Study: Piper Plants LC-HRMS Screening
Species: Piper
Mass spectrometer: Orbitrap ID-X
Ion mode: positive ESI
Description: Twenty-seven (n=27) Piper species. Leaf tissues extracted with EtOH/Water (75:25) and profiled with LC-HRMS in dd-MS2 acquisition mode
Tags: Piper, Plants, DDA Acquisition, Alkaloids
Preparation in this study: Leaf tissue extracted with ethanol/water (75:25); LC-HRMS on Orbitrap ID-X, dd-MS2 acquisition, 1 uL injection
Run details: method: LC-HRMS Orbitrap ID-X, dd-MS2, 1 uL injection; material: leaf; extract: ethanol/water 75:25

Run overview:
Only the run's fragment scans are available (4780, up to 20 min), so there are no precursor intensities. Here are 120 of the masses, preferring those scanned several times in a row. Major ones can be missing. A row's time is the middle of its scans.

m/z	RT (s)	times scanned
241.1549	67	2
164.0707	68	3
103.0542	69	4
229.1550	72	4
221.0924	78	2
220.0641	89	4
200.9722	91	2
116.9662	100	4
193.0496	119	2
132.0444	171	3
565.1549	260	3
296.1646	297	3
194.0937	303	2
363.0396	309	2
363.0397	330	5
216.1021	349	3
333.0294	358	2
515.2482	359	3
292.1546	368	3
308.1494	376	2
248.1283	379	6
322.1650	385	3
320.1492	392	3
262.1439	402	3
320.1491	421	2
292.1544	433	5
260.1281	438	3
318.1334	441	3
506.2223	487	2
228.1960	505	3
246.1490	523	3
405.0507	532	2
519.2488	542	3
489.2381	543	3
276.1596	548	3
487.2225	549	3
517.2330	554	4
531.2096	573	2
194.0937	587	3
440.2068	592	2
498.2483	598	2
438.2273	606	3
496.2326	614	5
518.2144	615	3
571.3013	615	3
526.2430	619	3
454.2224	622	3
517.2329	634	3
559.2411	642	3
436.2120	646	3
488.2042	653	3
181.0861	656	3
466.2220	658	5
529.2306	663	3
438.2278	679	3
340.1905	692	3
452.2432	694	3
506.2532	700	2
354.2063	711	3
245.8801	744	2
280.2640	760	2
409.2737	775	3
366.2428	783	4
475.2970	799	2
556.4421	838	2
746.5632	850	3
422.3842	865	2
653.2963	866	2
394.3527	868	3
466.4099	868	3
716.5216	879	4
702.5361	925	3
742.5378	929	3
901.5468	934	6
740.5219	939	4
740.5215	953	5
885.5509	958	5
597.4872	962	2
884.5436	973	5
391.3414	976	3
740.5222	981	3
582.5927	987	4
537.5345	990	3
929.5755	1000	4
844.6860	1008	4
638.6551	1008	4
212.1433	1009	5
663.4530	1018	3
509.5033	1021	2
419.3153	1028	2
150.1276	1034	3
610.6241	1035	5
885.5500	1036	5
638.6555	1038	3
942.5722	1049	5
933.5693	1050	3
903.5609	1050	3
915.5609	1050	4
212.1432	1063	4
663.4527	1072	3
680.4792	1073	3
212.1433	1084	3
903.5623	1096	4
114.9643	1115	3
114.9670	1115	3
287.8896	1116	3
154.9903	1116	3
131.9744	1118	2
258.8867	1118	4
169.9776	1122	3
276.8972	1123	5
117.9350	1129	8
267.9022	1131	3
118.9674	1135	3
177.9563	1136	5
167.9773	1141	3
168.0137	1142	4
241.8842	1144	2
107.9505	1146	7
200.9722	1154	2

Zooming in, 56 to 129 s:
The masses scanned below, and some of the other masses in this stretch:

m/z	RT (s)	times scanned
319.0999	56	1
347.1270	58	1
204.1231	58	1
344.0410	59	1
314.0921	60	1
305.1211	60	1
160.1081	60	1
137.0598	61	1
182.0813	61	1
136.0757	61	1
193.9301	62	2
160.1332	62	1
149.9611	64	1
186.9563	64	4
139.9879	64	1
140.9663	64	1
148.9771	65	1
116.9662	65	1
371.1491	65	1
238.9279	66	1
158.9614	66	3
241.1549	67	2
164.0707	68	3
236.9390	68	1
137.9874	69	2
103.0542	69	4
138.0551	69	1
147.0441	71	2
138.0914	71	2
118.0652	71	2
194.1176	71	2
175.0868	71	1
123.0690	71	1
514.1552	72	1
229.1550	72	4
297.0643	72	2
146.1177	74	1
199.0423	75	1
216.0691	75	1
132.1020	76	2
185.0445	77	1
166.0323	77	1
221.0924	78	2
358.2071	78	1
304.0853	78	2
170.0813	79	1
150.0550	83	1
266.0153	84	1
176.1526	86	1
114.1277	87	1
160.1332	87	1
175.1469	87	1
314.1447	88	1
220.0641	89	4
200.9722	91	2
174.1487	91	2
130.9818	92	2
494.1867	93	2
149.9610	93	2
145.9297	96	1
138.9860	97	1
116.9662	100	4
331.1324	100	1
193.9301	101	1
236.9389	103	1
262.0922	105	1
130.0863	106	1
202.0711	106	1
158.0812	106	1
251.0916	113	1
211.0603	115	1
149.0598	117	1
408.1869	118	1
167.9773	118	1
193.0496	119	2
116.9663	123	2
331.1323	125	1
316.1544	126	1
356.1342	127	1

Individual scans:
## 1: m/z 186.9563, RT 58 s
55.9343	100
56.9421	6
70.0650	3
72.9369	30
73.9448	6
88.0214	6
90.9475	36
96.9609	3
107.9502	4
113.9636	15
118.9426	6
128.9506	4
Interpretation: Reads as inorganic or metal-containing ion.

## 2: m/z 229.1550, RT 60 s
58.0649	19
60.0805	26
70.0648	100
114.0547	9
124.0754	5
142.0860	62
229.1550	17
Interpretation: [M]+ of C11H21N2O3; best candidate, uncertain: Tmap, CC(C(=O)N1CCCC1C(=O)[O-])[N+](C)(C)C. Likely class: Carboxylic acids and derivatives.
Peaks: m/z 58.0649 C3H8N+ | m/z 60.0805 C3H10N+ | m/z 70.0648 C4H8N+ | m/z 114.0547 C5H8NO2+ | m/z 124.0754 C7H10NO+ | m/z 142.0860 C7H12NO2+ loss of C4H9NO | m/z 229.1550 C11H21N2O3+ (precursor)
Ranked candidates for C11H20N2O3 [M]+: Tmap, CC(C(=O)N1CCCC1C(=O)[O-])[N+](C)(C)C (0.70) | something else (0.30)

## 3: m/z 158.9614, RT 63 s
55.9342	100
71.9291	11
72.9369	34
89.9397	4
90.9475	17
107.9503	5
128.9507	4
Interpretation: Reads as salt cluster ion.

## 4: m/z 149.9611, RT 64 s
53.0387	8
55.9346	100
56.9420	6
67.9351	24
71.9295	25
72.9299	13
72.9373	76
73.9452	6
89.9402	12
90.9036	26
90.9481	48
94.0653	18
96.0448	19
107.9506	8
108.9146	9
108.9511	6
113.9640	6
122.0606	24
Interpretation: Reads as inorganic or metal-containing ion.

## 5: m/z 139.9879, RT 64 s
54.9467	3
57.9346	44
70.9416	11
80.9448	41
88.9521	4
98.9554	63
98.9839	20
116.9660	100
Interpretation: Reads as inorganic or metal-containing ion. A better scan would help confirm this.

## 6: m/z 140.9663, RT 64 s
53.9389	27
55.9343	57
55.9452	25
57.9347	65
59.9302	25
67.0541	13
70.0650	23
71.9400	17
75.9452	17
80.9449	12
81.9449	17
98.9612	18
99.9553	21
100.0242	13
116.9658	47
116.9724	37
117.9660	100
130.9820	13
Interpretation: Reads as inorganic or metal-containing ion.

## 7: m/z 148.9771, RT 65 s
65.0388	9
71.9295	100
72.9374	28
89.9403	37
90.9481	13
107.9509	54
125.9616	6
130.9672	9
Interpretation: Reads as inorganic or metal-containing ion.

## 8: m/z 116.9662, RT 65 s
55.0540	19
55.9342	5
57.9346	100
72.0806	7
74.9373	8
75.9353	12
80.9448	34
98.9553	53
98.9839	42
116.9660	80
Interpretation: Reads as inorganic or metal-containing ion.

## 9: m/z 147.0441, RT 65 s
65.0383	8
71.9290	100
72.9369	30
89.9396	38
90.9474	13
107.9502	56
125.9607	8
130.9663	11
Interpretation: Ion formula probably C9H7O2+. Much of the strong signal is not assigned to this ion.

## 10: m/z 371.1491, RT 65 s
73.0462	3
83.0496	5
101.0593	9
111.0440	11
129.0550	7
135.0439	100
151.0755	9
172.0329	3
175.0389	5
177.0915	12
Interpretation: Ion C21H23O6+, likely [M+H]+ of C21H22O6; structure open.
Peaks: m/z 83.0496 C5H7O+ | m/z 101.0593 C5H9O2+ | m/z 111.0440 C6H7O2+ | m/z 129.0550 C6H9O3+ | m/z 135.0439 C8H7O2+ | m/z 151.0755 C9H11O2+ | m/z 175.0389 C10H7O3+ | m/z 177.0915 C11H13O2+
Ranked candidates for C21H22O6 [M+H]+: Kusunokinin, COc1ccc(CC2COC(=O)C2Cc2ccc3c(c2)OCO3)cc1OC (0.14) | Planinin, COc1ccc(C2OCC3C(c4ccc5c(c4)OCO5)OCC23)cc1OC (0.14) | something else (0.72)

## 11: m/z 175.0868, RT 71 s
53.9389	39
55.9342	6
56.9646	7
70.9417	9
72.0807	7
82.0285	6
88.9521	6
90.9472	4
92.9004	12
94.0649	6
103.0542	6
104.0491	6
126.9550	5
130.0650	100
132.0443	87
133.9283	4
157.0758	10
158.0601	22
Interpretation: Ion formula C10H11N2O+; adduct and structure open. Possibly formed in the source.
Peaks: m/z 82.0285 C4H4NO+ loss of C6H7N | m/z 94.0649 C6H8N+ loss of C4H3NO | m/z 103.0542 C8H7+ loss of C2H4N2O | m/z 104.0491 C7H6N+ loss of C3H5NO | m/z 130.0650 C9H8N+ loss of CH3NO | m/z 132.0443 C8H6NO+ loss of C2H5N | m/z 157.0758 C10H9N2+ loss of H2O | m/z 158.0601 C10H8NO+ loss of NH3

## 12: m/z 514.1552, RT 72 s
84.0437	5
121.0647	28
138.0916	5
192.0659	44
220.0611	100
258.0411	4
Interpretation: Level 4: C20H30F2NO10S+.
Peaks: m/z 121.0647 C8H9O+ | m/z 220.0611 C8H11FNO5+

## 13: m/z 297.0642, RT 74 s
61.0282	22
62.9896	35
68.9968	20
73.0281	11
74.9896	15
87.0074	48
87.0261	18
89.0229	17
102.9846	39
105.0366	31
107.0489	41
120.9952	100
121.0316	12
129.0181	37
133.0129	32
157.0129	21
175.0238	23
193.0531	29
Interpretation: Neutral losses: C6H8O6 to 121.0316. Tentative formulas, best first: C10H17O8S+, score 0.82. If C10H17O8S+: peaks explained: 193.0531 C7H13O4S+, 175.0238 C6H7O6+, 157.0129 C6H5O5+, 133.0129 C4H5O5+, 129.0181 C5H5O4+, 121.0316 C4H9O2S+, 120.9952 C3H5O3S+, 107.0489 C7H7O+, 105.0366 C4H9OS+, 102.9846 C3H3O2S+, 89.0229 C3H5O3+, 87.0261 C4H7S+, 87.0074 C3H3O3+, 74.9896 C2H3OS+, 73.0281 C3H5O2+, 68.9968 C3HO2+, 62.9896 CH3OS+, 61.0282 C2H5O2+. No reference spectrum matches.

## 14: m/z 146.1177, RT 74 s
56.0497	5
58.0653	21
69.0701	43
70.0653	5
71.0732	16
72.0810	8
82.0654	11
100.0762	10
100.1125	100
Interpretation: N-Methylisoleucine, C7H15NO2, [M+H]+, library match (level 2). SMILES CCC(C)C(NC)C(=O)O No standard was run, so an isomer is possible.
Peaks: m/z 56.0497 C3H6N+ loss of C4H10O2 | m/z 58.0653 C3H8N+ loss of C4H8O2 | m/z 69.0701 C5H9+ loss of C2H7NO2 | m/z 70.0653 C4H8N+ loss of C3H8O2 | m/z 72.0810 C4H10N+ loss of C3H6O2 | m/z 100.1125 C6H14N+ loss of CH2O2

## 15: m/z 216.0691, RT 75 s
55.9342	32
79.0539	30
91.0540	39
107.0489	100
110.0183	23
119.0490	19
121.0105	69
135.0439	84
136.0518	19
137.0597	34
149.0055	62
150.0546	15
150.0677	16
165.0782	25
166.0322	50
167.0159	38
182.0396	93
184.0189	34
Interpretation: Ion C9H14NO3S+, likely [M+H]+ of C9H13NO3S; structure open.
Peaks: m/z 79.0539 C6H7+ | m/z 91.0540 C7H7+ | m/z 107.0489 C7H7O+ | m/z 110.0183 C6H6S+• | m/z 119.0490 C8H7O+ | m/z 121.0105 C7H5S+ | m/z 135.0439 C8H7O2+ | m/z 136.0518 C8H8O2+• | m/z 137.0597 C8H9O2+ loss of CH5NOS | m/z 149.0055 C8H5OS+ | m/z 150.0546 C8H8NO2+ | m/z 150.0677 C9H10O2+• | m/z 165.0782 C9H11NO2+• | m/z 166.0322 C8H8NOS+ | m/z 167.0159 C8H7O2S+ | m/z 182.0396 C9H10O2S+• | m/z 184.0189 C8H8O3S+•

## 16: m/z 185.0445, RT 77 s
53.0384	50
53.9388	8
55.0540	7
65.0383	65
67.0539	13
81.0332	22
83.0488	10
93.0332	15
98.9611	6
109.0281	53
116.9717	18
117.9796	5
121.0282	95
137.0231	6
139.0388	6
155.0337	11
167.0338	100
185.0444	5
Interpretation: Ion C8H9O5+, likely [M+H]+ of C8H8O5; structure open.
Peaks: m/z 53.0384 C4H5+ | m/z 55.0540 C4H7+ | m/z 65.0383 C5H5+ | m/z 67.0539 C5H7+ | m/z 81.0332 C5H5O+ | m/z 83.0488 C5H7O+ | m/z 93.0332 C6H5O+ loss of C2H4O4 | m/z 109.0281 C6H5O2+ loss of C2H4O3 | m/z 121.0282 C7H5O2+ loss of CH2O2 + H2O | m/z 137.0231 C7H5O3+ loss of CH4O2 | m/z 139.0388 C7H7O3+ loss of CH2O2 | m/z 155.0337 C7H7O4+ loss of CH2O | m/z 167.0338 C8H7O4+ loss of H2O | m/z 185.0444 C8H9O5+ (precursor)

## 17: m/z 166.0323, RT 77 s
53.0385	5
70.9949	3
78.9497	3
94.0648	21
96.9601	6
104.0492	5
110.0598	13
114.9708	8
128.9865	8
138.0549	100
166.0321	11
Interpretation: Ion formula probably C8H8NOS+. A better scan would help confirm this. Much of the strong signal is not assigned to this ion.

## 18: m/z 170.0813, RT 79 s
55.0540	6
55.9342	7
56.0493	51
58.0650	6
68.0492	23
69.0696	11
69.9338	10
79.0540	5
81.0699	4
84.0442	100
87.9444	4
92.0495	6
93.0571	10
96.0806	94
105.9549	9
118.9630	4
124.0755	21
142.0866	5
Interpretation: Ion formula C8H12NO3+; adduct and structure open.
Peaks: m/z 55.0540 C4H7+ | m/z 56.0493 C3H6N+ | m/z 58.0650 C3H8N+ | m/z 68.0492 C4H6N+ | m/z 69.0696 C5H9+ | m/z 79.0540 C6H7+ loss of C2H5NO3 | m/z 84.0442 C4H6NO+ loss of C4H6O2 | m/z 92.0495 C6H6N+ loss of C2H6O3 | m/z 96.0806 C6H10N+ loss of C2H2O3 | m/z 124.0755 C7H10NO+ loss of CH2O2 | m/z 142.0866 C7H12NO2+ loss of CO
Ranked candidates for C8H11NO3 [M+H]+: prop-2-enyl (2S)-5-oxopyrrolidine-2-carboxylate, C=CCOC(=O)C1CCC(=O)N1 (0.10) | 1-cyclopropyl-5-oxopyrrolidine-2-carboxylic acid, O=C(O)C1CCC(=O)N1C1CC1 (0.08) | something else (0.82)

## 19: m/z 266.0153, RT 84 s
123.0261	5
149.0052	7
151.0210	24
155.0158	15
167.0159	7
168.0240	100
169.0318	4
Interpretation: Tentative formulas, best first: C8H12NO5S2+, score 0.45. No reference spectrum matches.

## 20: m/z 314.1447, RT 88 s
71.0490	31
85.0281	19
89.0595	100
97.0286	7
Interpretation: Ion C11H24NO9+, likely [M+NH4]+ of C11H20O9; structure open.
Peaks: m/z 71.0490 C4H7O+ | m/z 85.0281 C4H5O2+ | m/z 89.0595 C4H9O2+ | m/z 97.0286 C5H5O2+

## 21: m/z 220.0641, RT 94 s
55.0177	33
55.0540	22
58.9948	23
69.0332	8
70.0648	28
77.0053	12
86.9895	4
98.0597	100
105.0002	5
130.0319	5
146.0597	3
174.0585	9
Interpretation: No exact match. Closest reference: a known compound, CC12CCC(=O)N1C(C(=O)O)CS2 ([M+H]+ 202.0532), shifted by +18.0106 (+H2O). Ion formula C8H14NO4S+. The scaffold is a hypothesis.
Peaks: m/z 55.0540 C4H7+ | m/z 58.9948 C2H3S+ | m/z 70.0648 C4H8N+ | m/z 77.0053 C2H5OS+ | m/z 86.9895 C3H3OS+ | m/z 98.0597 C5H8NO+ | m/z 105.0002 C3H5O2S+ | m/z 174.0585 C7H12NO2S+ loss of CH2O2

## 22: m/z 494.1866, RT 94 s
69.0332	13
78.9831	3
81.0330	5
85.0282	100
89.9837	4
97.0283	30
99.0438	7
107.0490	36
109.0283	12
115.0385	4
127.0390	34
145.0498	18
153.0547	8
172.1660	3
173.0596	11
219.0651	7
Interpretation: Ion C20H32NO13+, likely [M+NH4]+ of C20H28O13; structure open. Likely class: Organooxygen compounds.
Peaks: m/z 69.0332 C4H5O+ | m/z 81.0330 C5H5O+ | m/z 85.0282 C4H5O2+ | m/z 97.0283 C5H5O2+ | m/z 99.0438 C5H7O2+ | m/z 107.0490 C7H7O+ | m/z 109.0283 C6H5O2+ | m/z 127.0390 C6H7O3+ | m/z 145.0498 C6H9O4+ | m/z 153.0547 C8H9O3+ | m/z 173.0596 C11H9O2+ | m/z 219.0651 C12H11O4+

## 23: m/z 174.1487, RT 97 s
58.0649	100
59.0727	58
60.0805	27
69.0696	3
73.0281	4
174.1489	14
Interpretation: Ion formula C9H20NO2+; adduct and structure open. Likely class: Carboxylic acids and derivatives.
Peaks: m/z 58.0649 C3H8N+ | m/z 60.0805 C3H10N+ | m/z 174.1489 C9H20NO2+ (precursor)

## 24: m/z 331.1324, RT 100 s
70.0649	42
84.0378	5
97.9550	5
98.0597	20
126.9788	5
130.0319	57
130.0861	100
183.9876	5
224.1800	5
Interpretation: Ion formula probably C14H23N2O5S+.
Peaks: m/z 70.0649 C4H8N+ | m/z 98.0597 C5H8NO+ | m/z 130.0319 C5H8NOS+ | m/z 130.0861 C6H12NO2+

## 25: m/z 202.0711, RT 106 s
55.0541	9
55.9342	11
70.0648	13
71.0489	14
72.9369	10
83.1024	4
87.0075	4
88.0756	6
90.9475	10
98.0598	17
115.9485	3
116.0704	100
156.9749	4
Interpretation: Ion formula C8H12NO5+; adduct and structure open.
Peaks: m/z 55.0541 C4H7+ | m/z 70.0648 C4H8N+ | m/z 71.0489 C4H7O+ | m/z 87.0075 C3H3O3+ | m/z 88.0756 C4H10NO+ | m/z 98.0598 C5H8NO+ | m/z 116.0704 C5H10NO2+ loss of C3H2O3

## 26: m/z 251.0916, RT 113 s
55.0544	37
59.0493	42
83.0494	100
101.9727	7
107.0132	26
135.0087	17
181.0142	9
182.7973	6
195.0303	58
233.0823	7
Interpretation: Ion C13H15O5+, likely [M+H]+ of C13H14O5; structure open.
Peaks: m/z 55.0544 C4H7+ | m/z 59.0493 C3H7O+ | m/z 83.0494 C5H7O+
Ranked candidates for C13H14O5 [M+H]+: Cyclolanceaefolic acid methyl ester, COC(=O)c1cc(O)c2c(c1)C(=O)CC(C)(C)O2 (0.17) | lanceaefolic acid methyl ester, COC(=O)c1cc(O)c(O)c(C(=O)C=C(C)C)c1 (0.09) | COC(=O)c1cc(O)cc2c1C(=O)CC(C)(C)O2 (0.08) | something else (0.66)

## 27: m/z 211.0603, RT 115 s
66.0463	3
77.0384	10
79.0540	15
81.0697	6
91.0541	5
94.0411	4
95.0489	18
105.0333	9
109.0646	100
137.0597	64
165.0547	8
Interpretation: Ion C10H11O5+, likely [M+H]+ of C10H10O5; structure open.
Peaks: m/z 77.0384 C6H5+ | m/z 79.0540 C6H7+ | m/z 81.0697 C6H9+ | m/z 91.0541 C7H7+ | m/z 95.0489 C6H7O+ | m/z 105.0333 C7H5O+ | m/z 109.0646 C7H9O+ | m/z 137.0597 C8H9O2+ loss of C2H2O3 | m/z 165.0547 C9H9O3+ loss of CH2O2

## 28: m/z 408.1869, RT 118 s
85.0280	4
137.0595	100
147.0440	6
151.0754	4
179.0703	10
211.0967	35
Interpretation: Ion C17H30NO10+, likely [M+NH4]+ of C17H26O10; structure open.
Peaks: m/z 137.0595 C8H9O2+ | m/z 147.0440 C9H7O2+ | m/z 179.0703 C10H11O3+ | m/z 211.0967 C11H15O4+

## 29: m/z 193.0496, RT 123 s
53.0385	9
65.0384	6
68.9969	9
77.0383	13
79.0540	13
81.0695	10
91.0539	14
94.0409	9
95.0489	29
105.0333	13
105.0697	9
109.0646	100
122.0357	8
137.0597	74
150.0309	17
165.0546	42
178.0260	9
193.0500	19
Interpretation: Appears at about the same time as scan 27, and the two masses fit one molecule, C10H10O5, as [M+H]+ there and [M+H-H2O]+ here. That would make the ion C10H9O4+.
Peaks: m/z 53.0385 C4H5+ | m/z 65.0384 C5H5+ | m/z 68.9969 C3HO2+ | m/z 77.0383 C6H5+ | m/z 79.0540 C6H7+ | m/z 91.0539 C7H7+ | m/z 95.0489 C6H7O+ loss of C4H2O3 | m/z 105.0333 C7H5O+ loss of C3H4O3 | m/z 105.0697 C8H9+ loss of C2O4 | m/z 109.0646 C7H9O+ loss of C3O3 | m/z 137.0597 C8H9O2+ loss of C2O2 | m/z 150.0309 C8H6O3+• | m/z 165.0546 C9H9O3+ loss of CO | m/z 193.0500 C10H9O4+ (precursor)

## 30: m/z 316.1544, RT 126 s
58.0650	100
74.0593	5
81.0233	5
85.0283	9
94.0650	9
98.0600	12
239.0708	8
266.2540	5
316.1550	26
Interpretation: Ion formula C18H22NO4+; adduct and structure open.
Peaks: m/z 58.0650 C3H8N+ | m/z 74.0593 C3H8NO+ | m/z 85.0283 C4H5O2+ | m/z 94.0650 C6H8N+ | m/z 98.0600 C5H8NO+ | m/z 316.1550 C18H22NO4+ (precursor)

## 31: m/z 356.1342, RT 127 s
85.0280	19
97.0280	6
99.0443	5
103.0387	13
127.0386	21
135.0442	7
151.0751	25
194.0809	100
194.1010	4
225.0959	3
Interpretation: Ion formula C16H22NO8+; adduct and structure open.
Peaks: m/z 85.0280 C4H5O2+ | m/z 97.0280 C5H5O2+ | m/z 99.0443 C5H7O2+ | m/z 103.0387 C4H7O3+ | m/z 127.0386 C6H7O3+ | m/z 135.0442 C8H7O2+ | m/z 151.0751 C9H11O2+ | m/z 194.0809 C10H12NO3+

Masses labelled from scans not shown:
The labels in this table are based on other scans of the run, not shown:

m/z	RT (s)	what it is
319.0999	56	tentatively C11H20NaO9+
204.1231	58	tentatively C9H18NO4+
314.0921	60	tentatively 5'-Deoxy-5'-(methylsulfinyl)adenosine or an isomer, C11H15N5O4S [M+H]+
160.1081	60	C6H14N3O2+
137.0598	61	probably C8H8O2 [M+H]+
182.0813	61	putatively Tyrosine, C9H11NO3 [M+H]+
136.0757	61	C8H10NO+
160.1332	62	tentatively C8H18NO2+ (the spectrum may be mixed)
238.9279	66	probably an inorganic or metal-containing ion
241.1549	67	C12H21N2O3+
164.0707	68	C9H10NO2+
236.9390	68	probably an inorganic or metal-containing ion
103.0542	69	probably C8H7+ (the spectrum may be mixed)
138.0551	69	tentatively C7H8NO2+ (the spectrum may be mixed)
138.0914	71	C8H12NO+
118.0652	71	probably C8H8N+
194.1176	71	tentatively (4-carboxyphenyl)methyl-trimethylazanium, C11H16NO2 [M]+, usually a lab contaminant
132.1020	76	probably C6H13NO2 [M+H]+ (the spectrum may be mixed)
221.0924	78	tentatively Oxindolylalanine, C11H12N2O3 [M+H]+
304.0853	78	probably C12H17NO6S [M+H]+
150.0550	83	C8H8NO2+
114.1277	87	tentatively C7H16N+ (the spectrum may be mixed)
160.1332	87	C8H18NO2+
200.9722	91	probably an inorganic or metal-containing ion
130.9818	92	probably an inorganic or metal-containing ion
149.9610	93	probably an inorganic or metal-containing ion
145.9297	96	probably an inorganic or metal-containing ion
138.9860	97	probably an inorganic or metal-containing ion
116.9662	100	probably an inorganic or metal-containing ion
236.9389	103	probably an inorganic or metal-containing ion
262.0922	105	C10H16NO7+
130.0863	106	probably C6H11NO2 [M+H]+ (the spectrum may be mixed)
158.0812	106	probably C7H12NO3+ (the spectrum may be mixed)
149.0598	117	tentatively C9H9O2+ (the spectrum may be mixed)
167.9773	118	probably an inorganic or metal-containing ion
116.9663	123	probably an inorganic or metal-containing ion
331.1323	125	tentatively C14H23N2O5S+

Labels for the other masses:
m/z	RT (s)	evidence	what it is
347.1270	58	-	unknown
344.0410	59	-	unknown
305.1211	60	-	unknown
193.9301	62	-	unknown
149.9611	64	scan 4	probably an inorganic or metal-containing ion
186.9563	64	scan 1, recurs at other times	probably an inorganic or metal-containing ion (perhaps background, or a peak's tail)
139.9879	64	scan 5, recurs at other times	probably an inorganic or metal-containing ion (perhaps background, or a peak's tail)
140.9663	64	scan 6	probably an inorganic or metal-containing ion
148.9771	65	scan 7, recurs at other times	probably an inorganic or metal-containing ion (perhaps background, or a peak's tail)
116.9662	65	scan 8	probably an inorganic or metal-containing ion
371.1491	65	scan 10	probably C21H22O6 [M+H]+
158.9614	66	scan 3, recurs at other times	probably a salt cluster ion (perhaps background, or a peak's tail)
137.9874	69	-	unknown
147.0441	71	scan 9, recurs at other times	tentatively C9H7O2+ (the spectrum may be mixed) (perhaps background, or a peak's tail)
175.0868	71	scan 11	C10H11N2O+
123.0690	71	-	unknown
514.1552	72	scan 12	C20H30F2NO10S+
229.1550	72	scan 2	tentatively Tmap, C11H21N2O3 [M]+
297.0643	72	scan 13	unknown
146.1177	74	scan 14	putatively N-Methylisoleucine or an isomer, C7H15NO2 [M+H]+
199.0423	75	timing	probably [M+H-NH3]+ of the molecule that gives 216.0691 (C9H13NO3S)
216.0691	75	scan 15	probably C9H13NO3S [M+H]+
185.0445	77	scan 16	probably C8H8O5 [M+H]+
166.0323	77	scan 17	tentatively C8H8NOS+ (the spectrum may be mixed)
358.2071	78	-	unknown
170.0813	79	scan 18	C8H12NO3+
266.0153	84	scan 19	unknown
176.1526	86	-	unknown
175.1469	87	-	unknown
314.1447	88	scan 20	probably C11H20O9 [M+NH4]+
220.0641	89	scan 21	C8H14NO4S+
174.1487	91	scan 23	C9H20NO2+
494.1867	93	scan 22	probably C20H28O13 [M+NH4]+
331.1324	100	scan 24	tentatively C14H23N2O5S+
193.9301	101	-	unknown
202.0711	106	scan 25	C8H12NO5+
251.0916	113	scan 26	probably C13H14O5 [M+H]+
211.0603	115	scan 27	probably C10H10O5 [M+H]+
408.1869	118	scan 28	probably C17H26O10 [M+NH4]+
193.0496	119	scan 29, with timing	probably [M+H-H2O]+ of the molecule that gives 211.0603 (C10H10O5)
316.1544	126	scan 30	C18H22NO4+
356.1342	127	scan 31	C16H22NO8+

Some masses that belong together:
- At 75 s, 2 masses probably come from one molecule, C9H13NO3S: 216.0691 [M+H]+ and 199.0423 [M+H-NH3]+.
- At 115 s, 2 masses probably come from one molecule, C10H10O5: 211.0603 [M+H]+ and 193.0496 [M+H-H2O]+.